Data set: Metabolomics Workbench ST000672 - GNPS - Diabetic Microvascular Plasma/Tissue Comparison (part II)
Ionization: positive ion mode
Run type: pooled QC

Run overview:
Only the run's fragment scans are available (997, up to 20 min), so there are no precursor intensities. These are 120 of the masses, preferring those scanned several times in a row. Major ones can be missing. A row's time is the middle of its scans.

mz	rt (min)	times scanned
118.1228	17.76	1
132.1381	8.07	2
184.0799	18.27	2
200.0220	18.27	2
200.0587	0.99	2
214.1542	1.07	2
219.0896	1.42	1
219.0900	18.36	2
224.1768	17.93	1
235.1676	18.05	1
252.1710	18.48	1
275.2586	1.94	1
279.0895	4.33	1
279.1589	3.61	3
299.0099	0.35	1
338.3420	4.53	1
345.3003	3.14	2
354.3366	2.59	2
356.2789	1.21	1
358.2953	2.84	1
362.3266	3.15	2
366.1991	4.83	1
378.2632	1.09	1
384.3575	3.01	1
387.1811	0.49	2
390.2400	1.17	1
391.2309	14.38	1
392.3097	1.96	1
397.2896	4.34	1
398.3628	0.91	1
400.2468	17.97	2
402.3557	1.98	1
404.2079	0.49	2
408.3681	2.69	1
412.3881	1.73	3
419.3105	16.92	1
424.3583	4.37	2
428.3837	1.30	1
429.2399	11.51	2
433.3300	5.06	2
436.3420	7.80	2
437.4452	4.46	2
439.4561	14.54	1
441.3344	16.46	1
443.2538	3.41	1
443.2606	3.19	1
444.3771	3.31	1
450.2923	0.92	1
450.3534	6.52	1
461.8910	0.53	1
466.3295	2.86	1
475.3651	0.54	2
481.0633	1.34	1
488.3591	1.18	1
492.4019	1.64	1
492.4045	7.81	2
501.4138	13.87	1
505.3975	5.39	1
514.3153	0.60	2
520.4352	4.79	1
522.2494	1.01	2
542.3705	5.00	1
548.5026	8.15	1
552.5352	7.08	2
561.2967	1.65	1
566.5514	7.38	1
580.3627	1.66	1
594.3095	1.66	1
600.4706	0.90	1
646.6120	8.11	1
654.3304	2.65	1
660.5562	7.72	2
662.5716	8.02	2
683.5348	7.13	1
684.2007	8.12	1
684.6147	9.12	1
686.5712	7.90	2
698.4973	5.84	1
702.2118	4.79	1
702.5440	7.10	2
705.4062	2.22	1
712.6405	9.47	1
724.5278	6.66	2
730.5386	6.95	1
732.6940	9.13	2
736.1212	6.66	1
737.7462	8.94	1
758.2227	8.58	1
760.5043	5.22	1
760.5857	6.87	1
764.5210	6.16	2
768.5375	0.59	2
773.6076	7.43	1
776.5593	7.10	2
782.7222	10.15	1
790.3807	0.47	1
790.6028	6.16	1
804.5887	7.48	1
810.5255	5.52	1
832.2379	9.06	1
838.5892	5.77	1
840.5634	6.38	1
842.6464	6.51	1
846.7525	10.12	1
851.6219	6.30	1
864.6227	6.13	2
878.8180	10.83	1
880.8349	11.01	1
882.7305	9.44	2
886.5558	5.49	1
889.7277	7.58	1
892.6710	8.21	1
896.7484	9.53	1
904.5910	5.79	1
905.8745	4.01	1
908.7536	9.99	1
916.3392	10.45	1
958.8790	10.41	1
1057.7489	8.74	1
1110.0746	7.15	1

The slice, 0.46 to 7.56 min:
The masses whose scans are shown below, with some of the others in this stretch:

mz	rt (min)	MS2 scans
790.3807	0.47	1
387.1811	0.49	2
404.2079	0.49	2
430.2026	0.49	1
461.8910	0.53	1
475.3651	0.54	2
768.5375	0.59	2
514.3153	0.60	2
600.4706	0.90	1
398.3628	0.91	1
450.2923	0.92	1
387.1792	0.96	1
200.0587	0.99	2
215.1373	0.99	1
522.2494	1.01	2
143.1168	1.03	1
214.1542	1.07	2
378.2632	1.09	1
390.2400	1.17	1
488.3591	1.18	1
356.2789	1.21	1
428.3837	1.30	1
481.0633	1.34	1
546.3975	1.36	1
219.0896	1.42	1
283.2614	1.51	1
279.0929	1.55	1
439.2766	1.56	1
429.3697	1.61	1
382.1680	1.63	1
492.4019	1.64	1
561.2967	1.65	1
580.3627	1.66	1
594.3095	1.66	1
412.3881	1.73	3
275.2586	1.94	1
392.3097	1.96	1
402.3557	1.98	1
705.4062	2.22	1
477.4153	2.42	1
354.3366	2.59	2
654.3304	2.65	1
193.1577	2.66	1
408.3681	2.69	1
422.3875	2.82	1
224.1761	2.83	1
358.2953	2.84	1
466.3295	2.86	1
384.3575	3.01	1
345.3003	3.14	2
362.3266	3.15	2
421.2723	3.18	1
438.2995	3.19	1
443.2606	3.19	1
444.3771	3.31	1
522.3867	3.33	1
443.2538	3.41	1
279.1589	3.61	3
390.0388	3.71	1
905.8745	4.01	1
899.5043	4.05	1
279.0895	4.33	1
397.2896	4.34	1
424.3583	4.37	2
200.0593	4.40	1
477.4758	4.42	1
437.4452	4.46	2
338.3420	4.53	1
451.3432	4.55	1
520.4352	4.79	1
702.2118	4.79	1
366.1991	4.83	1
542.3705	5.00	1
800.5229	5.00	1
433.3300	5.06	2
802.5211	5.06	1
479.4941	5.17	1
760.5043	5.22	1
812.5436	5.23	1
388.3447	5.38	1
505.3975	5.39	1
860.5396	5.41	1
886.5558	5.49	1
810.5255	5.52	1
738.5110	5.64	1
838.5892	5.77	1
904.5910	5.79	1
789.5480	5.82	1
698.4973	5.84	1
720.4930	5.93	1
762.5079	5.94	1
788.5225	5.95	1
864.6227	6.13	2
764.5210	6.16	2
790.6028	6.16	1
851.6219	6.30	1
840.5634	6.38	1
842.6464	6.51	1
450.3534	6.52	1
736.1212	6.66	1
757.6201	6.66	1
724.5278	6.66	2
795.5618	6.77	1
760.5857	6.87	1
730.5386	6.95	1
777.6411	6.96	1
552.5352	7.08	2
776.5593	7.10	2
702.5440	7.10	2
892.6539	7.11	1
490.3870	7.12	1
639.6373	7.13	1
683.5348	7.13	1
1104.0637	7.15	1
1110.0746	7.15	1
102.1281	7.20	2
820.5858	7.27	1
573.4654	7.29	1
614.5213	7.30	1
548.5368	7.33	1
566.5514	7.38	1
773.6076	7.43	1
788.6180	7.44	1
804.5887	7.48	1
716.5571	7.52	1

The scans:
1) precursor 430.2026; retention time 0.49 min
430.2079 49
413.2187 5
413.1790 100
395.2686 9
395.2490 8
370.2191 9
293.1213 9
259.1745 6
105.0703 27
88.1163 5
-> Fragments with one fitting formula: 105.0703 C8H9+. Candidate ion formulas, none certain: C24H29FNO5+ 0.25; C24H32NO4S+ 0.13.

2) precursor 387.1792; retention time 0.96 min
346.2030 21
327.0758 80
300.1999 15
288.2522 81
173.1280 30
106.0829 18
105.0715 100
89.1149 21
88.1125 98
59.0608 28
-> Fragments with one fitting formula: 88.1125 C5H14N+, 59.0608 C2H7N2+.

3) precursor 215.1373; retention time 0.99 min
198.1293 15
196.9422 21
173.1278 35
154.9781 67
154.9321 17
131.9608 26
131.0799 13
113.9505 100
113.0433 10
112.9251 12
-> Neutral losses: C2H2O to 173.1278.

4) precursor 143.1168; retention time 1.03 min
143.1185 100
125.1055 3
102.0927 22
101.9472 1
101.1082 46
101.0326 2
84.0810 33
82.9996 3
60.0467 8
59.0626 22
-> Ion formula C7H15N2O+; adduct and structure open. (p = 0.97).
Peaks: 143.1185 C7H15N2O+ precursor; 101.1082 C5H13N2+ (C2H2O lost); 84.0810 C5H10N+ (C2H5NO lost)

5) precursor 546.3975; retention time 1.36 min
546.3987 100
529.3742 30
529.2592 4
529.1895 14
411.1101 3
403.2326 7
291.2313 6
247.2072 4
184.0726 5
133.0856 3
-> C29H56NO8+; most likely C29H52O8 as [M+NH4]+. No structure assigned. (p = 0.96). Class: Benzene and substituted derivatives.
Possible structures for C29H52O8 [M+NH4]+ (probability): CCCCCCC(C)(C)c1ccc(OCCOCCOCCOCCOCCOCCOCCO)cc1 (0.31); CCCCCCCCCc1ccc(OCCOCCOCCOCCOCCOCCOCCO)cc1 (0.15); CCC(C)CCC(CC)c1ccc(OCCOCCOCCOCCOCCOCCOCCO)cc1 (0.05); CC(C)CCCCCCc1ccc(OCCOCCOCCOCCOCCOCCOCCO)cc1 (0.04); none of these (0.45)
Peaks: 546.3987 C29H56NO8+ precursor; 529.3742 C29H53O8+ (NH3 lost); 403.2326 C20H35O8+; 291.2313 C19H31O2+; 247.2072 C17H27O+

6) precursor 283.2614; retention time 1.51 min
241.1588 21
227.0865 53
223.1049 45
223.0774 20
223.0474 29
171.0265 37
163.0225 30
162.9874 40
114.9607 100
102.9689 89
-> Not annotated.

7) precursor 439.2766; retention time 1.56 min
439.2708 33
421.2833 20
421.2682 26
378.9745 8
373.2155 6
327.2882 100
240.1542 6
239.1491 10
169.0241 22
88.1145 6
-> Neutral losses: H2O to 421.2682. Fragments with one fitting formula: 169.0241 C6H5N2O4+.

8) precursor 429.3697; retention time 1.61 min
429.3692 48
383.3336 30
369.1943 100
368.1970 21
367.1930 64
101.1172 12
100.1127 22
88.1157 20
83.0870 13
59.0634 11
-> Fragments with one fitting formula: 100.1127 C6H14N+.

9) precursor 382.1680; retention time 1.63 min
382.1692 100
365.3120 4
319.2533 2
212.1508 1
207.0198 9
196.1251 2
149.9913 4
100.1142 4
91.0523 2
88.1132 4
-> Fragments with one fitting formula: 88.1132 C5H14N+.

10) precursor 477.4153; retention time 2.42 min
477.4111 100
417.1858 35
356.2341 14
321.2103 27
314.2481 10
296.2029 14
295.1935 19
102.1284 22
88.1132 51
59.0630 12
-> Fragments with one fitting formula: 102.1284 C6H16N+, 88.1132 C5H14N+.

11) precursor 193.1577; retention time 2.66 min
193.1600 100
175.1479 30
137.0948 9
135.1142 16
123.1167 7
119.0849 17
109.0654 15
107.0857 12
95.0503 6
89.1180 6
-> Ion formula C13H21O+; adduct and structure open. (p = 1.00).
Possible structures for C13H20O [M+H]+ (probability): beta-ionone, CC(=O)C=CC1=C(C)CCCC1(C)C (0.11); pseudoionone, CC(=O)C=CC=C(C)CCC=C(C)C (0.06); none of these (0.83)
Peaks: 193.1600 C13H21O+ precursor; 175.1479 C13H19+ (H2O lost); 123.1167 C9H15+ (C4H6O lost); 119.0849 C9H11+ (C4H10O lost); 109.0654 C7H9O+ (C6H12 lost); 107.0857 C8H11+ (C5H10O lost); 95.0503 C6H7O+ (C7H14 lost)

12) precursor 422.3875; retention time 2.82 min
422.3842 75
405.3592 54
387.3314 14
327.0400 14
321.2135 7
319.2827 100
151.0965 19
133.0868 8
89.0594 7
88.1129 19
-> C23H52NO5+; most likely C23H48O5 as [M+NH4]+. No structure assigned. (p = 0.92).
Peaks: 422.3842 C23H52NO5+ precursor; 405.3592 C23H49O5+ (NH3 lost); 319.2827 C18H39O4+; 151.0965 C6H15O4+

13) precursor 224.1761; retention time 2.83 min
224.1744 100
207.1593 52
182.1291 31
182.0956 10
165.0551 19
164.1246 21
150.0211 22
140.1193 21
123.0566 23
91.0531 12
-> Neutral losses: C3H6 to 182.1291.

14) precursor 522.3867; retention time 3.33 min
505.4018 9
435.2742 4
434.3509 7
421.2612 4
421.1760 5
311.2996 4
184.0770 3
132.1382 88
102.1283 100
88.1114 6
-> Fragments with one fitting formula: 132.1382 C7H18NO+, 102.1283 C6H16N+, 88.1114 C5H14N+.

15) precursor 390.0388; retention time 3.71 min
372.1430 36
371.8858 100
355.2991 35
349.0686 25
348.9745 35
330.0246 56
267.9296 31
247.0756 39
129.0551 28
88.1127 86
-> Fragments with one fitting formula: 129.0551 C6H9O3+, 88.1127 C5H14N+.

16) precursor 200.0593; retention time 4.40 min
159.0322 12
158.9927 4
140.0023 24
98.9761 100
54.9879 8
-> Probably not a sample metabolite as such: calcium adduct ion, CaC7H14NO3+. (p = 0.58)

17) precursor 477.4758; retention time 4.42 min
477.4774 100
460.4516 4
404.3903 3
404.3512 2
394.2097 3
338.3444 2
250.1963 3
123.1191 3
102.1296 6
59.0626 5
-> Neutral losses: NH3 to 460.4516.

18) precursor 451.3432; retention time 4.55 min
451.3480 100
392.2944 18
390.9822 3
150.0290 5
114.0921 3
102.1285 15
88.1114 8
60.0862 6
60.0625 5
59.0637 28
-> Fragments with one fitting formula: 114.0921 C6H12NO+, 102.1285 C6H16N+, 88.1114 C5H14N+.

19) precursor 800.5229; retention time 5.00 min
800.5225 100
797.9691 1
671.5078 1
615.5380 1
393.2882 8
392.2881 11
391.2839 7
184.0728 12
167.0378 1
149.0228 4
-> phosphatidylcholine; PC 38:9; C46H74NO8P; [M+H]+. Sum composition; the individual chains are not resolved.
Peaks: 800.5225 C46H75NO8P+ precursor; 671.5078 C45H67O4+; 393.2882 C23H39NO4+•; 391.2839 C24H39O4+; 184.0728 C5H15NO4P+; 149.0228 C8H5O3+

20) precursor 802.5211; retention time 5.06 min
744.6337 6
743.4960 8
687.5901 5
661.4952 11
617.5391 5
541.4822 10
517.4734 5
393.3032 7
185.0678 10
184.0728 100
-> Best ion formula, uncertain: C42H77NO11P+. (p = 0.52).
Peaks: 661.4952 C40H70O5P+; 541.4822 C33H65O5+; 517.4734 C31H66O3P+; 184.0728 C5H15NO4P+

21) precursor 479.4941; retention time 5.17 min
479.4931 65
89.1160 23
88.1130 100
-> Ion formula C31H63N2O+; adduct and structure open. (p = 0.94). Class: Fatty Acyls.
Peaks: 479.4931 C31H63N2O+ precursor; 88.1130 C5H14N+

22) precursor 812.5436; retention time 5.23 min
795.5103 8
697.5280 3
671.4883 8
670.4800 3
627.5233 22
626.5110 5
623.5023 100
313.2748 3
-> Ion formula C44H79NO10P+; adduct and structure open. (p = 1.00).
Peaks: 626.5110 C33H73NO7P+

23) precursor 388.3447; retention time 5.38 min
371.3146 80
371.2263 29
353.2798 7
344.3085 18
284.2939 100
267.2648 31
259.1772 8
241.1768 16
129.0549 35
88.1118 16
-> Ion formula C22H46NO4+; adduct and structure open. (p = 0.97).
Peaks: 371.3146 C22H43O4+ (NH3 lost); 284.2939 C18H38NO+; 129.0549 C6H9O3+

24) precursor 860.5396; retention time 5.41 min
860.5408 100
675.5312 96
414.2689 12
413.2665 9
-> Fragments are those of a phosphatidylserine. Mass fits PS 42:8, C48H78NO10P, as [M+H]+.
Peaks: 860.5408 C48H79NO10P+ precursor; 413.2665 C19H42O7P+

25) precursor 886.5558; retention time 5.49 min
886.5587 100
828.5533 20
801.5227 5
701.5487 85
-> [M+H]+ of PS 44:9, C50H80NO10P (rule-based lipid annotation).
Peaks: 886.5587 C50H81NO10P+ precursor; 828.5533 C48H79NO8P+ (C2H2O2 lost)

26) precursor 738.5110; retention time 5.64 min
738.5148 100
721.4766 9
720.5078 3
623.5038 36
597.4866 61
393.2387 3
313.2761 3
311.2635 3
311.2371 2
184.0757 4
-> Formula only (level 4): ion C41H73NO8P+; adduct uncertain.
Peaks: 738.5148 C41H73NO8P+ precursor; 623.5038 C37H70NO4P+•; 393.2387 C19H38O6P+; 184.0757 C12H10NO+

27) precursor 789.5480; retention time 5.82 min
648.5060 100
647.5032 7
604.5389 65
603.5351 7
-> Best ion formula, uncertain: C42H79NO10P+. The selected precursor is its M+1 isotope peak.

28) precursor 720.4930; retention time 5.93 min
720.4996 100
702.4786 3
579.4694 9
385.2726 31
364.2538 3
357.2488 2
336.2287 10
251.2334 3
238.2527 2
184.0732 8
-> Ion formula C41H71NO7P+; adduct and structure open. (p = 0.99).
Peaks: 720.4996 C41H71NO7P+ precursor; 336.2287 C16H35NO4P+; 238.2527 C16H32N+; 184.0732 C5H15NO4P+

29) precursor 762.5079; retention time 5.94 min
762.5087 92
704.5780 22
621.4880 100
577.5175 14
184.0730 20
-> Ion formula C43H73NO8P+; adduct and structure open. (p = 0.98).
Peaks: 762.5087 C43H73NO8P+ precursor; 621.4880 C41H65O4+; 577.5175 C37H69O4+; 184.0730 C5H15NO4P+

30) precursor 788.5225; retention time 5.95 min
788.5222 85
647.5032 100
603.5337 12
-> Ion formula C45H75NO8P+; adduct and structure open. (p = 0.90).
Peaks: 788.5222 C45H75NO8P+ precursor; 647.5032 C43H67O4+; 603.5337 C39H71O4+

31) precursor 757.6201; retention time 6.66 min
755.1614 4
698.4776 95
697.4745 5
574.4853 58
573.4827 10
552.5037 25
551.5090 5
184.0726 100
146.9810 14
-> Lipid SM 38:2;O2 (C43H85N2O6P, [M+H]+); chains and positions are not fixed. (p = 0.97).
Peaks: 184.0726 C5H15NO4P+

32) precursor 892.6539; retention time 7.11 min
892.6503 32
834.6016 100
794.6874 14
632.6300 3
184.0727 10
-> Ion formula C48H94NO11S+; adduct and structure open. A better scan would help confirm this. Much of the strong signal is not assigned to this ion.

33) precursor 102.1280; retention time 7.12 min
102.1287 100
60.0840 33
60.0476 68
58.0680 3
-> Best ion formula, uncertain: C6H16N+.

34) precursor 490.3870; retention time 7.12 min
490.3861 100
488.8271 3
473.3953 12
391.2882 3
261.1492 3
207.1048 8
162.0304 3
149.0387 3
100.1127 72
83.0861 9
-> Best ion formula, uncertain: C30H52NO4+. (p = 0.53).
Peaks: 490.3861 C30H52NO4+ precursor; 207.1048 C15H13N+•; 100.1127 C6H14N+; 83.0861 C6H11+

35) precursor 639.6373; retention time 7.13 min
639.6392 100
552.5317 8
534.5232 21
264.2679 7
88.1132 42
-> Fragments with one fitting formula: 88.1132 C5H14N+. Candidate ion formulas, none certain: C40H83N2O3+ 0.14.

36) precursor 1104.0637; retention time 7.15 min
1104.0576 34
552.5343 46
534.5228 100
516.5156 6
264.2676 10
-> Best ion formula, uncertain: C70H139N2O6+. Much of the strong signal is not assigned to this ion.

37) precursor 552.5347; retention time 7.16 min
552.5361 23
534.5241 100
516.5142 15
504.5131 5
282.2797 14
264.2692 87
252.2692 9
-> Lipid: Cer 18:1;O2/17:0 (C35H69NO3, [M+H]+).
Peaks: 552.5361 C35H70NO3+ precursor; 534.5241 C35H68NO2+ (H2O lost); 516.5142 C35H66NO+ (2 H2O lost); 504.5131 C34H66NO+ (CH4O2 lost); 282.2797 C18H36NO+; 264.2692 C18H34N+; 252.2692 C17H34N+

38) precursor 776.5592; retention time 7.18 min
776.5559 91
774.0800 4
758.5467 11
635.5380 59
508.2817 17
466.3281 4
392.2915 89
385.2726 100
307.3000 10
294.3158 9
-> A weak lead: PE O-40:7, C45H78NO7P, [M+H]+. (p = 0.51).
Peaks: 776.5559 C45H79NO7P+ precursor; 758.5467 C45H77NO6P+ (H2O lost); 508.2817 C27H43NO6P+; 466.3281 C23H49NO6P+; 392.2915 C20H43NO4P+; 307.3000 C21H39O+; 294.3158 C20H40N+

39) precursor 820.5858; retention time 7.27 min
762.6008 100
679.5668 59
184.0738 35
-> Best ion formula, uncertain: C47H83NO8P+.

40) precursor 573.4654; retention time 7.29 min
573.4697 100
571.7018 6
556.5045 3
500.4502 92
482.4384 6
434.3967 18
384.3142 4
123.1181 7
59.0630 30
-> Best ion formula, uncertain: C35H66KO3+. This ion alone may not settle the call.

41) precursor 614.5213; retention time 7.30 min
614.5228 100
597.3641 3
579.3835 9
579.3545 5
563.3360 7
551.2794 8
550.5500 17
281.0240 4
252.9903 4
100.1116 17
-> Fragments with one fitting formula: 100.1116 C6H14N+.

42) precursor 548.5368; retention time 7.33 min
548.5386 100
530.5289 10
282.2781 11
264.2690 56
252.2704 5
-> Ion formula C36H70NO2+; adduct and structure open. (p = 1.00).
Peaks: 548.5386 C36H70NO2+ precursor; 530.5289 C36H68NO+ (H2O lost); 282.2781 C18H36NO+; 264.2690 C18H34N+; 252.2704 C17H34N+

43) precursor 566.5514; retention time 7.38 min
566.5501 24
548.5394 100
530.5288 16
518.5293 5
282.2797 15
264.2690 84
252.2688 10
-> The fragments point to ceramide: Cer 18:1;O2/18:0, C36H71NO3, [M+H]+.
Peaks: 566.5501 C36H72NO3+ precursor; 548.5394 C36H70NO2+ (H2O lost); 530.5288 C36H68NO+ (2 H2O lost); 518.5293 C35H68NO+ (CH4O2 lost); 282.2797 C18H36NO+; 264.2690 C18H34N+; 252.2688 C17H34N+

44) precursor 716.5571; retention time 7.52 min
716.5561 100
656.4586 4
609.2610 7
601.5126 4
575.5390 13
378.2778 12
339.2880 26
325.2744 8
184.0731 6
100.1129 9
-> Ion formula C40H79NO7P+; adduct and structure open. A better scan would help confirm this. (p = 0.92).
Peaks: 716.5561 C40H79NO7P+ precursor; 575.5390 C38H71O3+; 339.2880 C21H39O3+; 325.2744 C20H37O3+; 184.0731 C5H15NO4P+; 100.1129 C6H14N+

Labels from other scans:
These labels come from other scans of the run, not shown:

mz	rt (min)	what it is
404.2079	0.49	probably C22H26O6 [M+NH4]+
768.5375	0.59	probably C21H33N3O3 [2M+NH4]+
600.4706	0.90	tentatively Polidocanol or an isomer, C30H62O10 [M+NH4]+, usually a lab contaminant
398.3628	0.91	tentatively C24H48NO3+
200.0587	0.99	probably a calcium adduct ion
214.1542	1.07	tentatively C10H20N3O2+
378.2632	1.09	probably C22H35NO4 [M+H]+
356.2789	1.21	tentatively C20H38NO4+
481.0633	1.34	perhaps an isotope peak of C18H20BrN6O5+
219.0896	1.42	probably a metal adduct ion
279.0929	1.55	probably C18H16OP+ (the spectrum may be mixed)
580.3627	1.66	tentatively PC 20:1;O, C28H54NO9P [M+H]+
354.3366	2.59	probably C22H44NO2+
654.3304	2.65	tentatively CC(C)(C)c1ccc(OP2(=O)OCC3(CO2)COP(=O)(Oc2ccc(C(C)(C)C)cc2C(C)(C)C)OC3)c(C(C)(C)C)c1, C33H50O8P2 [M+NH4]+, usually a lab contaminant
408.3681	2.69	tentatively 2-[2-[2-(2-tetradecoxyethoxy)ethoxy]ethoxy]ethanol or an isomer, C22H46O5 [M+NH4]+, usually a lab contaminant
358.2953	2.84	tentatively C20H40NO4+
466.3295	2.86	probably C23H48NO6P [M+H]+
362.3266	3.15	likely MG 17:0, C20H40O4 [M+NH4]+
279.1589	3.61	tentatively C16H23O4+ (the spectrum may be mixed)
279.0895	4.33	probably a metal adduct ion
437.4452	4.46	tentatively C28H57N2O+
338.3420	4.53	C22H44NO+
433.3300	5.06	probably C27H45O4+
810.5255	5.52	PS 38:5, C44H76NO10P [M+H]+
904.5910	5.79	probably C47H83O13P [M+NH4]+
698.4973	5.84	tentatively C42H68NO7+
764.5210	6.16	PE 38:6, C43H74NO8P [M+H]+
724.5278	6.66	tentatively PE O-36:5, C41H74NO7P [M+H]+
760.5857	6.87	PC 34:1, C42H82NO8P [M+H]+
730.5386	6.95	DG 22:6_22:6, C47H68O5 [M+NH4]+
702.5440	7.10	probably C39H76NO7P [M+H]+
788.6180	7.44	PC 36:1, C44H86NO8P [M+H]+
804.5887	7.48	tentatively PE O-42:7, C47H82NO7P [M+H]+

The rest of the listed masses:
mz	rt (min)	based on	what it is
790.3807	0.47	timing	probably [2M+NH4]+ of the molecule that gives 404.2079 (C22H26O6)
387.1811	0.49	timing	probably [M+H]+ of the molecule that gives 404.2079 (C22H26O6)
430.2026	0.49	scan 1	no label
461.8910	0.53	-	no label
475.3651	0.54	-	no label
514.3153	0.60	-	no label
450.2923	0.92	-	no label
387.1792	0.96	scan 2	no label
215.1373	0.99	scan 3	no label
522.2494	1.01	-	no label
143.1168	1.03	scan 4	C7H15N2O+
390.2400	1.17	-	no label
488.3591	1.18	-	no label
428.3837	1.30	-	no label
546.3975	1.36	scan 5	probably C29H52O8 [M+NH4]+, in a PEG-type series, so probably a contaminant
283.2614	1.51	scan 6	no label
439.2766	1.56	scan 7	no label
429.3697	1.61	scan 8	no label
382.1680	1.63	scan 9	no label
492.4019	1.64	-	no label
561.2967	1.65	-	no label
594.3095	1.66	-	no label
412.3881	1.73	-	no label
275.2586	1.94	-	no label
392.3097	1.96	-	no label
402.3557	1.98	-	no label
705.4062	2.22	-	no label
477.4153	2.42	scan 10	no label
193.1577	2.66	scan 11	C13H21O+
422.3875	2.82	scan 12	probably C23H48O5 [M+NH4]+
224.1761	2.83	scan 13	no label
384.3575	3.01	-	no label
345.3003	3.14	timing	probably [M+H]+ of the molecule that gives 362.3266 (likely MG 17:0)
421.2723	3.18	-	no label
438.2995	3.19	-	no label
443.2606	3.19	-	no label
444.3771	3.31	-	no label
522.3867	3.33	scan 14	no label
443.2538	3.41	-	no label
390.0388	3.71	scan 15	no label
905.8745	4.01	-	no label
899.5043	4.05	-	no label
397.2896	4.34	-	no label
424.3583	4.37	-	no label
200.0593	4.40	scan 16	probably a calcium adduct ion
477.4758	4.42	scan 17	no label
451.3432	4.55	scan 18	no label
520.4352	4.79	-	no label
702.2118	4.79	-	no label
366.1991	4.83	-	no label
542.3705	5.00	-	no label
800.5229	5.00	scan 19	PC 38:9, C46H74NO8P [M+H]+
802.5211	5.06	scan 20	tentatively C42H77NO11P+
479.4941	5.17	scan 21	C31H63N2O+
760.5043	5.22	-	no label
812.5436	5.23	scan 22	C44H79NO10P+
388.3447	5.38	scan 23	C22H46NO4+
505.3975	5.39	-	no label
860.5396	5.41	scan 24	PS 42:8, C48H78NO10P [M+H]+
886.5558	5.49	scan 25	PS 44:9, C50H80NO10P [M+H]+
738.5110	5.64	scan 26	C41H73NO8P+
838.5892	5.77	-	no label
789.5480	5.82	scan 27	perhaps an isotope peak of C42H79NO10P+
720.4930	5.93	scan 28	C41H71NO7P+
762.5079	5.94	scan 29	C43H73NO8P+
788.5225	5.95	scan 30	C45H75NO8P+
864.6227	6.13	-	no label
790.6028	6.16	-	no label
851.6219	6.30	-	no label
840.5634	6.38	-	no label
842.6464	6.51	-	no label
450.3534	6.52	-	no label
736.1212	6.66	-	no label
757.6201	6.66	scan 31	SM 38:2;O2, C43H85N2O6P [M+H]+
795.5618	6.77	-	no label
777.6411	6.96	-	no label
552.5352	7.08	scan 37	Cer 18:1;O2/17:0, C35H69NO3 [M+H]+
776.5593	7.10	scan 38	tentatively PE O-40:7, C45H78NO7P [M+H]+
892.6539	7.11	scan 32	probably C48H94NO11S+ (the spectrum may be mixed)
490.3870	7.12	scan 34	tentatively C30H52NO4+
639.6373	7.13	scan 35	no label
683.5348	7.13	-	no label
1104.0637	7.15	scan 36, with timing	probably [2M+H]+ of the molecule that gives 552.5352 (Cer 18:1;O2/17:0)
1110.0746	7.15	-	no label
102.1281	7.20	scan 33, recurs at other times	tentatively C6H16N+ (perhaps background, or a peak's tail)
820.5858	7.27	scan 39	tentatively C47H83NO8P+
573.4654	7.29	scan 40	tentatively C35H66KO3+
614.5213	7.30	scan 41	no label
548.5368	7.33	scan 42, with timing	probably [M+H-H2O]+ of the molecule that gives 566.5514 (Cer 18:1;O2/18:0)
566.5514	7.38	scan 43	Cer 18:1;O2/18:0, C36H71NO3 [M+H]+
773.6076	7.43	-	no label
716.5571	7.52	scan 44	probably C40H79NO7P+

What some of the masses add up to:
- At 0.49 min, 3 masses probably come from one molecule, C22H26O6: 404.2079 [M+NH4]+, 387.1811 [M+H]+ and 790.3807 [2M+NH4]+.
- At 3.15 min, 2 masses probably come from one molecule, likely MG 17:0 (C20H40O4): 362.3266 [M+NH4]+ and 345.3003 [M+H]+.
- At 7.08 min, 2 masses probably come from one molecule, Cer 18:1;O2/17:0 (C35H69NO3): 552.5352 [M+H]+ and 1104.0637 [2M+H]+.
- At 7.38 min, 2 masses probably come from one molecule, Cer 18:1;O2/18:0 (C36H71NO3): 566.5514 [M+H]+ and 548.5368 [M+H-H2O]+.